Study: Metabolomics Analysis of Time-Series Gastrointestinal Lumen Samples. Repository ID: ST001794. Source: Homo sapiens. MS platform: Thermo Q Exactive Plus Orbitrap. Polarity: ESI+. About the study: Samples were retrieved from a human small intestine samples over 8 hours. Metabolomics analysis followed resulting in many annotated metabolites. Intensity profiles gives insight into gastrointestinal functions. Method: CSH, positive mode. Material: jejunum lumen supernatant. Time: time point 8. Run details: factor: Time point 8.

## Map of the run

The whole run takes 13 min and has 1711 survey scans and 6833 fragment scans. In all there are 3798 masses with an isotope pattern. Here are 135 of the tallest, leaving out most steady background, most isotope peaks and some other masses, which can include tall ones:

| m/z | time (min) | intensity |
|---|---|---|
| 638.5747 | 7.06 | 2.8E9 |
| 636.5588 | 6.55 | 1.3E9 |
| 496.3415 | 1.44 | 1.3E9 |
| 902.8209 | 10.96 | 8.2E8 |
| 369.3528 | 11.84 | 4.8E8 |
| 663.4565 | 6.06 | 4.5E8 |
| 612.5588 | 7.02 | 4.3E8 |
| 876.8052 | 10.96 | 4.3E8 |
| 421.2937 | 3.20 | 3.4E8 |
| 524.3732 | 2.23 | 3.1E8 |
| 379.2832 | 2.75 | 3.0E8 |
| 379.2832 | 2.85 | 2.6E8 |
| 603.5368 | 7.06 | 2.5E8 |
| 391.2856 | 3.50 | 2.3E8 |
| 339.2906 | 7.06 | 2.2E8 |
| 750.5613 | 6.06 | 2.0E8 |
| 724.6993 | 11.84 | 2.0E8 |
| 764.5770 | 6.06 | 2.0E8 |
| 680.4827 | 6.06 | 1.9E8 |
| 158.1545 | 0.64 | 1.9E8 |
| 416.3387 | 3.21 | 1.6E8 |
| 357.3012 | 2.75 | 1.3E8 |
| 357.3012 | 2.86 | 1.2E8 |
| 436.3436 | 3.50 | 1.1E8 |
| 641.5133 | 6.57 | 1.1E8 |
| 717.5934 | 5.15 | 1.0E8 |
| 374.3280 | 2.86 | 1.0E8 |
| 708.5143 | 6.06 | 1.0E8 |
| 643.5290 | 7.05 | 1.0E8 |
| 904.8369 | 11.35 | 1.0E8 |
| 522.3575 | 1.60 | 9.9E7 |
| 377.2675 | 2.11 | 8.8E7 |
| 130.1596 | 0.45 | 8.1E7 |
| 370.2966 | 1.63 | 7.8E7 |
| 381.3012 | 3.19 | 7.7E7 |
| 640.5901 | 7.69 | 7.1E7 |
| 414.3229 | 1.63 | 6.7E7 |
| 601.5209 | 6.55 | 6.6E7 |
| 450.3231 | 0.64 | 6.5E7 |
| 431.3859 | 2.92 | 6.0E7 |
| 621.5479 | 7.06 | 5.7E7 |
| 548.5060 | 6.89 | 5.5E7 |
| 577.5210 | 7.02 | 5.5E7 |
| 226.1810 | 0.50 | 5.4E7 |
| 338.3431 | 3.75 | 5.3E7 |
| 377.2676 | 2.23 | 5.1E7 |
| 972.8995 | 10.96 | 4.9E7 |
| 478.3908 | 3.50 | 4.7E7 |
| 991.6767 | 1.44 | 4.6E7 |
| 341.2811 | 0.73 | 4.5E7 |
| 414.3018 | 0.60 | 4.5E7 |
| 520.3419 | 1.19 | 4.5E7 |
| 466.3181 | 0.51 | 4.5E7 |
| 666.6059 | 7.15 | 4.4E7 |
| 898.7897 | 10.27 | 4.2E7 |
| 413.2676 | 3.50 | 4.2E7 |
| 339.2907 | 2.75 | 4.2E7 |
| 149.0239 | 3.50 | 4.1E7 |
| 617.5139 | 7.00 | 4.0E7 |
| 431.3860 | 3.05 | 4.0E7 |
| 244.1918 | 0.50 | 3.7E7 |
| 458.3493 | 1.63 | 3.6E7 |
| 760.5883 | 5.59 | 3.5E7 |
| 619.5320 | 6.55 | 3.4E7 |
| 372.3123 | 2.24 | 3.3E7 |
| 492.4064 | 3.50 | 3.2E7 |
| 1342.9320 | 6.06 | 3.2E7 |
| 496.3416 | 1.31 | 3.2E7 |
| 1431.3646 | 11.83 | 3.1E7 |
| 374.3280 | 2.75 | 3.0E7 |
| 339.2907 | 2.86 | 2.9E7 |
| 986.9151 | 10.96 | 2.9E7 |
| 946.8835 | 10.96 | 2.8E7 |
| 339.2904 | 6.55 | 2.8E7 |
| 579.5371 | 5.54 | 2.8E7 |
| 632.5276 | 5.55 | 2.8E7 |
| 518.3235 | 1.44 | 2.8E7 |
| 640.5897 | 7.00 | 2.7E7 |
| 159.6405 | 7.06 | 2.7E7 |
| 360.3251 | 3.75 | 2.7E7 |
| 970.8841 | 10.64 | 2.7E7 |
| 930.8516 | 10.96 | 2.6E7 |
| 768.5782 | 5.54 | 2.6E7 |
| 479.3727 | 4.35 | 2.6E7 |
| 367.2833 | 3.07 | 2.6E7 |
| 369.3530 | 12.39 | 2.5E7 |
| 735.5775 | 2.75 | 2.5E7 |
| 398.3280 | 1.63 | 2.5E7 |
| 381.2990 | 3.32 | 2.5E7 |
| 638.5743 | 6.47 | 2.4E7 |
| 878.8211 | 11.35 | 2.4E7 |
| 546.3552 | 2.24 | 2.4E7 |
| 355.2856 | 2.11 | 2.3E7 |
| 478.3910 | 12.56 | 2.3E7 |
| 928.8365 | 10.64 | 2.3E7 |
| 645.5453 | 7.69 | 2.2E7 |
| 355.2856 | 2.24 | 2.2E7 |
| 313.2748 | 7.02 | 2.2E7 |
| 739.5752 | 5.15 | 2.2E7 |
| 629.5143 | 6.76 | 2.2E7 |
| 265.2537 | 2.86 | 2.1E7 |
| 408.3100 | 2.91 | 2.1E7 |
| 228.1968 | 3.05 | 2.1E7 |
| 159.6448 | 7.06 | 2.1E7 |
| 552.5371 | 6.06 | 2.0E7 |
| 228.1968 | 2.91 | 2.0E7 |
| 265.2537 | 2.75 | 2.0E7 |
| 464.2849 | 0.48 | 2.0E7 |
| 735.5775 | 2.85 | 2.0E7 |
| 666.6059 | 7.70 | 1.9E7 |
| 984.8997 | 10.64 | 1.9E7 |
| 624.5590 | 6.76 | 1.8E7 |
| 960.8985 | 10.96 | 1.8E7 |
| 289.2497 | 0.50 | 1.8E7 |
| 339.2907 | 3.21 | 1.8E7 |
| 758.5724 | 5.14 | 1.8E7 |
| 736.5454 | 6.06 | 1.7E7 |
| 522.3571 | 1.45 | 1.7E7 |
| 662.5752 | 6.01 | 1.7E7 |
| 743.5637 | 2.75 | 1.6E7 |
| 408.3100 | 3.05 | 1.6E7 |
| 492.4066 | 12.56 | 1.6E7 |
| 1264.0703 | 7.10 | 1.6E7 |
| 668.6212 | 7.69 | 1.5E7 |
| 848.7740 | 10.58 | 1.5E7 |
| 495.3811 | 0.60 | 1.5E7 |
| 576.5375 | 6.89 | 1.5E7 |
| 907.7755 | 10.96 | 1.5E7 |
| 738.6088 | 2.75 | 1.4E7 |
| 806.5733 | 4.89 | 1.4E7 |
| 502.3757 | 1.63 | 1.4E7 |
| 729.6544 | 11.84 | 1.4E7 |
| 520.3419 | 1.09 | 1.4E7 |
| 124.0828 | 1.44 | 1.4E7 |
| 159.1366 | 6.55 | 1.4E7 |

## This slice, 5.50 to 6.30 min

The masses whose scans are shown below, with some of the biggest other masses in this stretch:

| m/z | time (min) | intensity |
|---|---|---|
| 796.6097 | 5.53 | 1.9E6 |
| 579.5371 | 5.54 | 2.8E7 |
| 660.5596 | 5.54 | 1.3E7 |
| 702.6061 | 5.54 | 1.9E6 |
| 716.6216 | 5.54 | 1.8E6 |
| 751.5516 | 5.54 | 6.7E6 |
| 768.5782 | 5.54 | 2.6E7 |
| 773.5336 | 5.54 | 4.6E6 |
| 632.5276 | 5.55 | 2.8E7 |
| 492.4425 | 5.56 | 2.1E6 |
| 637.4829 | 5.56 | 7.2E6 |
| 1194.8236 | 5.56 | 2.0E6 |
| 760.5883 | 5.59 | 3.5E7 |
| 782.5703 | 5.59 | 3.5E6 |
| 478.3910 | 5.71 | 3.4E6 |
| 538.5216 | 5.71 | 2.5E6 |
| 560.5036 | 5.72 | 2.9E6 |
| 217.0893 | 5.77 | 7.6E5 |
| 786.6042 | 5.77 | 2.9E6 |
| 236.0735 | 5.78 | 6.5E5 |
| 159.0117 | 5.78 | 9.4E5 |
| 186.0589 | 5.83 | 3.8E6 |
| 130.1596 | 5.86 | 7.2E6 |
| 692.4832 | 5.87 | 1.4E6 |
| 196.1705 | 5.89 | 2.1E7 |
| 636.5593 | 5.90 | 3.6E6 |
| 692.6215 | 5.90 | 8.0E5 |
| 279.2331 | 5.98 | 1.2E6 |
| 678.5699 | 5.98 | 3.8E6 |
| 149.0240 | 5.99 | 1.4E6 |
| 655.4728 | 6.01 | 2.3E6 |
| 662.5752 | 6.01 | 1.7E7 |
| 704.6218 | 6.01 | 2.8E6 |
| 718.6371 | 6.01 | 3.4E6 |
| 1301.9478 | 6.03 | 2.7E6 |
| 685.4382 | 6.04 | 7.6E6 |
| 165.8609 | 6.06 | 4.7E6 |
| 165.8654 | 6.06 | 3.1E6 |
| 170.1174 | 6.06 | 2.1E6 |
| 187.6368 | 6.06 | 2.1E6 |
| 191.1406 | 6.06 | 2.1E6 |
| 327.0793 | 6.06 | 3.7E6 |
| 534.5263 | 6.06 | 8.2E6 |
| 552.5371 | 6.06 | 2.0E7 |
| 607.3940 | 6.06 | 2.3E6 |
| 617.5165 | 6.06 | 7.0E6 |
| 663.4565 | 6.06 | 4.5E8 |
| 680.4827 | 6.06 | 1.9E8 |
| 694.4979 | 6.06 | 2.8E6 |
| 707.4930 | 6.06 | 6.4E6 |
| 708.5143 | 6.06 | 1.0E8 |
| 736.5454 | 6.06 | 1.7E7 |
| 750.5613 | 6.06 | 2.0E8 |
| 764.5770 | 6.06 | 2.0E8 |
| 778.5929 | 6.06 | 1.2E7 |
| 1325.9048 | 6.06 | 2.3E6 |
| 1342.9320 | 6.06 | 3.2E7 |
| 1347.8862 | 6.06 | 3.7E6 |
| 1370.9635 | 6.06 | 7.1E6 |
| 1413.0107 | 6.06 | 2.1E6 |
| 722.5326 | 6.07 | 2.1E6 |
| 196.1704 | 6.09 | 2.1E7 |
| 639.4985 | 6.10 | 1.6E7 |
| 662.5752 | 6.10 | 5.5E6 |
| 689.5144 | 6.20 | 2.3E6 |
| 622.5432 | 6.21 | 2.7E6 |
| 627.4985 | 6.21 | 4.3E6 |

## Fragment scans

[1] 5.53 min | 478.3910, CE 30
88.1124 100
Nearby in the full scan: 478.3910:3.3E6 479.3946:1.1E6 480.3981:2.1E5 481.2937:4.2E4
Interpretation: Tentative composition C29H52NO4+. (p = 0.81).
Peaks:
- 88.1124 C5H14N+

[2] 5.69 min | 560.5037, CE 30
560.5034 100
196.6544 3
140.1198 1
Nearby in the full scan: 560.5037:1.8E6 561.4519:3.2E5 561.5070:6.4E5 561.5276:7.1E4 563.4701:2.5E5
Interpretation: Ion formula C34H67NNaO3+; adduct and structure open. This ion alone may not settle the call.

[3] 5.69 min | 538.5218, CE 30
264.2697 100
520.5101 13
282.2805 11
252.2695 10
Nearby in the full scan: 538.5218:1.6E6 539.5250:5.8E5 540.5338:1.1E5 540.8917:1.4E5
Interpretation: Level 3: Cer 18:1;O2/16:0 | C34H67NO3 | [M+H]+. Double-bond positions are not determined.
Peaks:
- 252.2695 C17H34N+
- 264.2697 C18H34N+
- 282.2805 C18H36NO+
- 520.5101 C34H66NO2+

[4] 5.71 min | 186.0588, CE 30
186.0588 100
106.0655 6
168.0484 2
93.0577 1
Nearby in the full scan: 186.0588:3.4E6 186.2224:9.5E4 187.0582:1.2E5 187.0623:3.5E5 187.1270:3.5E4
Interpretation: Tentative composition C8H12NO2S+. The call may need more than this one scan. (p = 0.74).
Peaks:
- 93.0577 C6H7N+•
- 106.0655 C7H8N+
- 168.0484 C8H10NOS+
- 186.0588 C8H12NO2S+ (precursor)

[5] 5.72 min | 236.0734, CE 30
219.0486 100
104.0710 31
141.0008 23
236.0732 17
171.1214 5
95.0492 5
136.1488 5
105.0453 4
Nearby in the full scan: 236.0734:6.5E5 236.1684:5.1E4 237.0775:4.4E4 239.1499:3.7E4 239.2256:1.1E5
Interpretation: Low-mass fragments fit 104.0710 C4H10NO2+, 95.0492 C6H7O+.

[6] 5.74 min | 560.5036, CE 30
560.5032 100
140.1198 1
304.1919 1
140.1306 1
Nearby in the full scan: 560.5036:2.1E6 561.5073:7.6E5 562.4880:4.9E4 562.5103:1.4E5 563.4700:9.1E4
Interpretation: Elutes with scan 3, and the two masses fit one molecule, C34H67NO3, as [M+H]+ there and [M+Na]+ here. The ion is then C34H67NNaO3+.

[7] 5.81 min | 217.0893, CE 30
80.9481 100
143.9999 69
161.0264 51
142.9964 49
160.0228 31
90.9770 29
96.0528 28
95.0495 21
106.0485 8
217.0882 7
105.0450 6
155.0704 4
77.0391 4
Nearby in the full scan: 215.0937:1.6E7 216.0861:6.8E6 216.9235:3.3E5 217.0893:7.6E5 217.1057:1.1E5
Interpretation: Precursor loses C4H8 to 161.0264. Low-mass fragments fit 95.0495 C6H7O+.

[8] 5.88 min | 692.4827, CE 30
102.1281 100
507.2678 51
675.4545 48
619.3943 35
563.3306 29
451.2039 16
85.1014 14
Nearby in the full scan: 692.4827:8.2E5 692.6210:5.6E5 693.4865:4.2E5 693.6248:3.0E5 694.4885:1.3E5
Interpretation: Precursor loses NH3 to 675.4545. Low-mass fragments fit 102.1281 C6H16N+, 85.1014 C6H13+. Formula candidates: C43H67NO4P+, score 0.33.

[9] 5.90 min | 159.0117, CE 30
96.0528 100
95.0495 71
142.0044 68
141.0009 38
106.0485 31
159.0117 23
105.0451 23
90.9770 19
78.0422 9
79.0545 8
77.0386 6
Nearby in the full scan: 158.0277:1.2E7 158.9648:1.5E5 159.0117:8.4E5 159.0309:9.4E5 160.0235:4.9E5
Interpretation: Ion formula C6H7O3S+; adduct and structure open. Some main peaks are unassigned, so the spectrum may be mixed. The spectrum may be mixed.

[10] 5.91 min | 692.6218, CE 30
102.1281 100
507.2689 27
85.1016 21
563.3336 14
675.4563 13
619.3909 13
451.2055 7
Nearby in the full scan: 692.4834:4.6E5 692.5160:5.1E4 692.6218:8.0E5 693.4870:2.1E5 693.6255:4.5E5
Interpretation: Low-mass fragments fit 102.1281 C6H16N+, 85.1016 C6H13+. Formula candidates: C43H82NO5+, score 0.25.

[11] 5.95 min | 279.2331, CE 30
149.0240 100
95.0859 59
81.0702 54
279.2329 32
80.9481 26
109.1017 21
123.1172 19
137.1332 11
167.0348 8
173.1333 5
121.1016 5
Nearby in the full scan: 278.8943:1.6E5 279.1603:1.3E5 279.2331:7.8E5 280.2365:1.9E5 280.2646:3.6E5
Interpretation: Ion formula C18H31O2+; adduct and structure open. (p = 1.00). Class: Fatty Acyls.
Peaks:
- 81.0702 C6H9+
- 95.0859 C7H11+
- 109.1017 C8H13+
- 121.1016 C9H13+
- 123.1172 C9H15+
- 137.1332 C10H17+
- 279.2329 C18H31O2+ (precursor)

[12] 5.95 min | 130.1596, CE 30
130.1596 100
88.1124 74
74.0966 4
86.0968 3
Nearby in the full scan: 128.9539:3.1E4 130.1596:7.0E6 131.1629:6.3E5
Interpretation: Ion formula C8H20N+; adduct and structure open. (p = 1.00). Class: Organonitrogen compounds.
Peaks:
- 74.0966 C4H12N+
- 86.0968 C5H12N+
- 88.1124 C5H14N+
- 130.1596 C8H20N+ (precursor)

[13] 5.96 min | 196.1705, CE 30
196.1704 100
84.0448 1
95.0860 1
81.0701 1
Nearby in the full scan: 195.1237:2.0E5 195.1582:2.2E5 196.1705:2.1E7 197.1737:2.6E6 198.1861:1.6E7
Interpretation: Ion formula C12H22NO+; adduct and structure open. (p = 1.00).
Peaks:
- 81.0701 C6H9+
- 84.0448 C4H6NO+
- 95.0860 C7H11+
- 196.1704 C12H22NO+ (precursor)

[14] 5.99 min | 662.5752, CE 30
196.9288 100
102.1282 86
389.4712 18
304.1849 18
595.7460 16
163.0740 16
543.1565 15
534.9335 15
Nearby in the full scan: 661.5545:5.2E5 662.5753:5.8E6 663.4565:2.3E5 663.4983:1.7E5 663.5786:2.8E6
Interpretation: Ion formula C41H76NO5+; adduct and structure open. A better scan would help confirm this. Some main peaks are unassigned, so the spectrum may be mixed.

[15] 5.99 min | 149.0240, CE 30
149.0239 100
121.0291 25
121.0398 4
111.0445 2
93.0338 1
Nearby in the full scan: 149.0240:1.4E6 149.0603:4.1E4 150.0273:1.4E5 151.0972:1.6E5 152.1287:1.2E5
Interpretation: Ion formula C8H5O3+; adduct and structure open. Possibly formed in the source. (p = 1.00).
Peaks:
- 93.0338 C6H5O+
- 121.0291 C7H5O2+
- 149.0239 C8H5O3+ (precursor)

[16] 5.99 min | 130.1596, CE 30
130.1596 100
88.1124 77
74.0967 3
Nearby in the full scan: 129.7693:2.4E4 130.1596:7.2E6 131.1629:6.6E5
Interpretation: Ion formula C8H20N+; adduct and structure open. (p = 1.00). Class: Organonitrogen compounds.
Peaks:
- 74.0967 C4H12N+
- 88.1124 C5H14N+
- 130.1596 C8H20N+ (precursor)

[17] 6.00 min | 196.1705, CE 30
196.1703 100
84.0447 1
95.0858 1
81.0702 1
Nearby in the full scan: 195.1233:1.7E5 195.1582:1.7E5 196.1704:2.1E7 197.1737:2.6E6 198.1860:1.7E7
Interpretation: Ion formula C12H22NO+; adduct and structure open. (p = 1.00).
Peaks:
- 81.0702 C6H9+
- 84.0447 C4H6NO+
- 95.0858 C7H11+
- 196.1703 C12H22NO+ (precursor)

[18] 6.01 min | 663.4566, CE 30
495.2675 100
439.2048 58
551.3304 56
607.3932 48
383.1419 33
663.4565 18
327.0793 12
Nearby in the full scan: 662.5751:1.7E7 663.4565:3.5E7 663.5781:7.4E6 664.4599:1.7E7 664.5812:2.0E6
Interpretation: C42H63O4P, seen as [M+H]+. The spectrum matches Tris(2,4-di-tert-butylphenyl)phosphate, C(C)(C)(C)c1cc(C(C)(C)C)ccc1OP(=O)(Oc1ccc(C(C)(C)C)cc1C(C)(C)C)Oc1ccc(C(C)(C)C)cc1C(C)(C)C (MSI level 2). Regioisomers cannot be ruled out by MS2.
Peaks:
- 383.1419 C22H24O4P+
- 439.2048 C26H32O4P+
- 495.2675 C30H40O4P+
- 551.3304 C34H48O4P+
- 607.3932 C38H56O4P+
- 663.4565 C42H64O4P+ (precursor)

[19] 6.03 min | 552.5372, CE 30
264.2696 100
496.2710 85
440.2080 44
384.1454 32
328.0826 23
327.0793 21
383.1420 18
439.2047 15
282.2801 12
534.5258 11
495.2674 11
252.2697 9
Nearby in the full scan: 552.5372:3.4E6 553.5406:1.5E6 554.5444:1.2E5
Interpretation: Level 3: Cer 18:1;O2/17:0 | C35H69NO3 | [M+H]+.
Peaks:
- 252.2697 C17H34N+
- 264.2696 C18H34N+
- 282.2801 C18H36NO+
- 534.5258 C35H68NO2+

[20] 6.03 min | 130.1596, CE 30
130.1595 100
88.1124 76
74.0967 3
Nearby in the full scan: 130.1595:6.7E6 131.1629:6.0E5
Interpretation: Ion formula C8H20N+; adduct and structure open. (p = 1.00). Class: Organonitrogen compounds.
Peaks:
- 74.0967 C4H12N+
- 88.1124 C5H14N+
- 130.1595 C8H20N+ (precursor)

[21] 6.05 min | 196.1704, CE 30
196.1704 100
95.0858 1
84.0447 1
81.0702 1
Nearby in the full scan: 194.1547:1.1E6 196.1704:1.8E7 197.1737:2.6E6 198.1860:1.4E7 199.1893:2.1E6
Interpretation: Ion formula C12H22NO+; adduct and structure open. (p = 1.00).
Peaks:
- 81.0702 C6H9+
- 84.0447 C4H6NO+
- 95.0858 C7H11+
- 196.1704 C12H22NO+ (precursor)

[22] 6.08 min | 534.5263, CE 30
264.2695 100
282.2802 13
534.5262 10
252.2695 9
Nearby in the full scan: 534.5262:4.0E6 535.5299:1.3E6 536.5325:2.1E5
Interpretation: Comes out with scan 19, and together they fit one molecule, C35H69NO3, as [M+H]+ there and [M+H-H2O]+ here. Cer 18:1;O2/17:0, C35H69NO3, [M+H-H2O]+; ceramide by its class-specific fragments.
Peaks:
- 252.2695 C17H34N+
- 264.2695 C18H34N+
- 282.2802 C18H36NO+
- 534.5262 C35H68NO2+ (precursor)

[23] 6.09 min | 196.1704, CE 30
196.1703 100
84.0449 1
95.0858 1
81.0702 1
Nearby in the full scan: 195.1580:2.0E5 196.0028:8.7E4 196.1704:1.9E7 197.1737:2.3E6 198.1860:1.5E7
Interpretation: Ion formula C12H22NO+; adduct and structure open. (p = 1.00).
Peaks:
- 81.0702 C6H9+
- 84.0449 C4H6NO+
- 95.0858 C7H11+
- 196.1703 C12H22NO+ (precursor)

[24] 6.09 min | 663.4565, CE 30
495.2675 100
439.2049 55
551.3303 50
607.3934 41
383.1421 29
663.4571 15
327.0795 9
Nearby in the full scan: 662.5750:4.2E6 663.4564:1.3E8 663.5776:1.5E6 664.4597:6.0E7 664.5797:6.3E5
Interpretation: C42H63O4P, seen as [M+H]+. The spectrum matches Tris(2,4-di-tert-butylphenyl)phosphate, CC(C)(C)c1ccc(OP(=O)(Oc2ccc(C(C)(C)C)cc2C(C)(C)C)Oc2ccc(C(C)(C)C)cc2C(C)(C)C)c(C(C)(C)C)c1 (MSI level 2).
Peaks:
- 383.1421 C22H24O4P+
- 439.2049 C26H32O4P+
- 495.2675 C30H40O4P+
- 551.3303 C34H48O4P+
- 607.3934 C38H56O4P+
- 663.4571 C42H64O4P+ (precursor)

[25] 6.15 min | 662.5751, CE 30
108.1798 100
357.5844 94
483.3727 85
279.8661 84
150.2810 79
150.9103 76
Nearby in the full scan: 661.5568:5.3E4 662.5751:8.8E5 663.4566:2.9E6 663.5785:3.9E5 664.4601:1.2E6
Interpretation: Ion formula C41H76NO5+; adduct and structure open. A better scan would help confirm this. Some main peaks are unassigned, so the spectrum may be mixed.

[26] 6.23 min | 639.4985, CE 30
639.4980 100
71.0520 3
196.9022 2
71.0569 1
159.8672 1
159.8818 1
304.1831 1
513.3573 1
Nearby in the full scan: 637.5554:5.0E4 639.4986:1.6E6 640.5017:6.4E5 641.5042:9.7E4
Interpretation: Ion formula C39H68NaO5+; adduct and structure open. This ion alone may not settle the call.

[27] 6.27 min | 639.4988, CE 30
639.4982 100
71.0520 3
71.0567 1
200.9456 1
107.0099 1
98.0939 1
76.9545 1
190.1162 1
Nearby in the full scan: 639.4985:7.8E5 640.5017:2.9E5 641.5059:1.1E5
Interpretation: Ion formula C39H68NaO5+; adduct and structure open. This ion alone may not settle the call.

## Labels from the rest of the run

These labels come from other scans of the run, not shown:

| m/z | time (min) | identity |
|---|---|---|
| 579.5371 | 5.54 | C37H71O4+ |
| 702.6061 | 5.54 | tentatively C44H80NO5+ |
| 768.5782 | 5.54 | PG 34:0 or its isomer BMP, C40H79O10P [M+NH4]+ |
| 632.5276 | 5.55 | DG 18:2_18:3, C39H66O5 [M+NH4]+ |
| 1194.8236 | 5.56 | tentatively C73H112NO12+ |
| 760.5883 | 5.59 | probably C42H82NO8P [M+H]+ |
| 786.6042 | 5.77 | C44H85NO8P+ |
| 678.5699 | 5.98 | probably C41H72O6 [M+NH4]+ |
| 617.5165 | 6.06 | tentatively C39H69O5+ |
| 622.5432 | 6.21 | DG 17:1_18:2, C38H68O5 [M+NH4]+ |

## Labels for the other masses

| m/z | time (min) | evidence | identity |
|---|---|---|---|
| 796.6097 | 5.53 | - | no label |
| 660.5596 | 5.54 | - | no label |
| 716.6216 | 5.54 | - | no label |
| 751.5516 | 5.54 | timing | probably [M+H]+ of the molecule that gives 768.5782 (PG 34:0 or its isomer BMP) |
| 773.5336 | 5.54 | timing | probably [M+Na]+ of the molecule that gives 768.5782 (PG 34:0 or its isomer BMP) |
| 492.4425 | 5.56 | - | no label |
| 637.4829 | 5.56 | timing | probably [M+Na]+ of the molecule that gives 632.5276 (DG 18:2_18:3) |
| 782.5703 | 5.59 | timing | probably [M+Na]+ of the molecule that gives 760.5883 (C42H82NO8P) |
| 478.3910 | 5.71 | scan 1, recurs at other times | tentatively C29H52NO4+ (perhaps background, or a peak's tail) |
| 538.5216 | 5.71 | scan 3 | Cer 18:1;O2/16:0, C34H67NO3 [M+H]+ |
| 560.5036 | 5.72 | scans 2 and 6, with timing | probably [M+Na]+ of the molecule that gives 538.5216 (Cer 18:1;O2/16:0) |
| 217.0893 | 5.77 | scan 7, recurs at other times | no label (perhaps background, or a peak's tail) |
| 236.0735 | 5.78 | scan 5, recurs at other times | no label (perhaps background, or a peak's tail) |
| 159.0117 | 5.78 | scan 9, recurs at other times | probably C6H7O3S+ (the spectrum may be mixed) (perhaps background, or a peak's tail) |
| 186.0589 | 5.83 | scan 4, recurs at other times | tentatively C8H12NO2S+ (perhaps background, or a peak's tail) |
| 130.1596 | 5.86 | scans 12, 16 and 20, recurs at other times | C8H20N+ (perhaps background, or a peak's tail) |
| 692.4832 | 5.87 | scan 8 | no label |
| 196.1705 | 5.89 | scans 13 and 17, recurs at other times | C12H22NO+ (perhaps background, or a peak's tail) |
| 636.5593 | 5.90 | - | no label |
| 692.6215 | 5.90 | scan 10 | no label |
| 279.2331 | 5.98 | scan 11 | C18H31O2+ |
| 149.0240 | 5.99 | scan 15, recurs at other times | C8H5O3+ (perhaps background, or a peak's tail) |
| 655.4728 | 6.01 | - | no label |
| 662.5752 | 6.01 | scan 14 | probably C41H76NO5+ (the spectrum may be mixed) |
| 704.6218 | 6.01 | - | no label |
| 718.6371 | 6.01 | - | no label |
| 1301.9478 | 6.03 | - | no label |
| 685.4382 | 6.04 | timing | probably [M+Na]+ of the molecule that gives 663.4565 (putatively Tris(2,4-di-tert-butylphenyl)phosphate), usually a lab contaminant |
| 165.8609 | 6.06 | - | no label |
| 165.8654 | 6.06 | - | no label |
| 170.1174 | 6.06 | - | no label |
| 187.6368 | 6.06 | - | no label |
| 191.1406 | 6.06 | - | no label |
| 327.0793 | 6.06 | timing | probably an in-source fragment of the molecule that gives 663.4565 (putatively Tris(2,4-di-tert-butylphenyl)phosphate), usually a lab contaminant |
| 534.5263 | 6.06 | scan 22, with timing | probably [M+H-H2O]+ of the molecule that gives 552.5371 (Cer 18:1;O2/17:0) |
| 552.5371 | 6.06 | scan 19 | Cer 18:1;O2/17:0, C35H69NO3 [M+H]+ |
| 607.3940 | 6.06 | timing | probably an in-source fragment of the molecule that gives 663.4565 (putatively Tris(2,4-di-tert-butylphenyl)phosphate), usually a lab contaminant |
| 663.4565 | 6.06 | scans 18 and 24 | putatively Tris(2,4-di-tert-butylphenyl)phosphate, C42H63O4P [M+H]+, usually a lab contaminant |
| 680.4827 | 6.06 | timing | probably [M+NH4]+ of the molecule that gives 663.4565 (putatively Tris(2,4-di-tert-butylphenyl)phosphate), usually a lab contaminant |
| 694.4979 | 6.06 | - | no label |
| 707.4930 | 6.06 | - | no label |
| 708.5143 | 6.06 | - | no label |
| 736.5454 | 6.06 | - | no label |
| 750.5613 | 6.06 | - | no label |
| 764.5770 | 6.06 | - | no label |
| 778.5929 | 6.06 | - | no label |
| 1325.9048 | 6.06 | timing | probably [2M+H]+ of the molecule that gives 663.4565 (putatively Tris(2,4-di-tert-butylphenyl)phosphate), usually a lab contaminant |
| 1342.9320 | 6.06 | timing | probably [2M+NH4]+ of the molecule that gives 663.4565 (putatively Tris(2,4-di-tert-butylphenyl)phosphate), usually a lab contaminant |
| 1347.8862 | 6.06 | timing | probably [2M+Na]+ of the molecule that gives 663.4565 (putatively Tris(2,4-di-tert-butylphenyl)phosphate), usually a lab contaminant |
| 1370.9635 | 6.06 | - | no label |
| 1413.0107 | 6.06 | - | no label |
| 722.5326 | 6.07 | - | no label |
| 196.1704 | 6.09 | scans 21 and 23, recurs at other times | C12H22NO+ (perhaps background, or a peak's tail) |
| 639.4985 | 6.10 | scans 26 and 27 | probably C39H68NaO5+ |
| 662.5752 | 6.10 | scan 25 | probably C41H76NO5+ (the spectrum may be mixed) |
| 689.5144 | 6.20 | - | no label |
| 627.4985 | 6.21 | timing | probably [M+Na]+ of the molecule that gives 622.5432 (DG 17:1_18:2) |

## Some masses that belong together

- At 5.54 min, 3 masses probably come from one molecule, PG 34:0 or its isomer BMP (C40H79O10P): 768.5782 [M+NH4]+, 751.5516 [M+H]+ and 773.5336 [M+Na]+.
- At 5.55 min, 2 masses probably come from one molecule, DG 18:2_18:3 (C39H66O5): 632.5276 [M+NH4]+ and 637.4829 [M+Na]+.
- At 5.59 min, 2 masses probably come from one molecule, C42H82NO8P: 760.5883 [M+H]+ and 782.5703 [M+Na]+.
- At 5.71 min, 2 masses probably come from one molecule, Cer 18:1;O2/16:0 (C34H67NO3): 538.5216 [M+H]+ and 560.5036 [M+Na]+.
- At 6.06 min, 8 masses probably come from one molecule, putatively Tris(2,4-di-tert-butylphenyl)phosphate (C42H63O4P), usually a lab contaminant: 663.4565 [M+H]+, 685.4382 [M+Na]+, 680.4827 [M+NH4]+, 1325.9048 [2M+H]+, 1347.8862 [2M+Na]+, 1342.9320 [2M+NH4]+, 327.0793 fragment and 607.3940 fragment.
- At 6.06 min, 2 masses probably come from one molecule, Cer 18:1;O2/17:0 (C35H69NO3): 552.5371 [M+H]+ and 534.5263 [M+H-H2O]+.
- At 6.21 min, 2 masses probably come from one molecule, DG 17:1_18:2 (C38H68O5): 622.5432 [M+NH4]+ and 627.4985 [M+Na]+.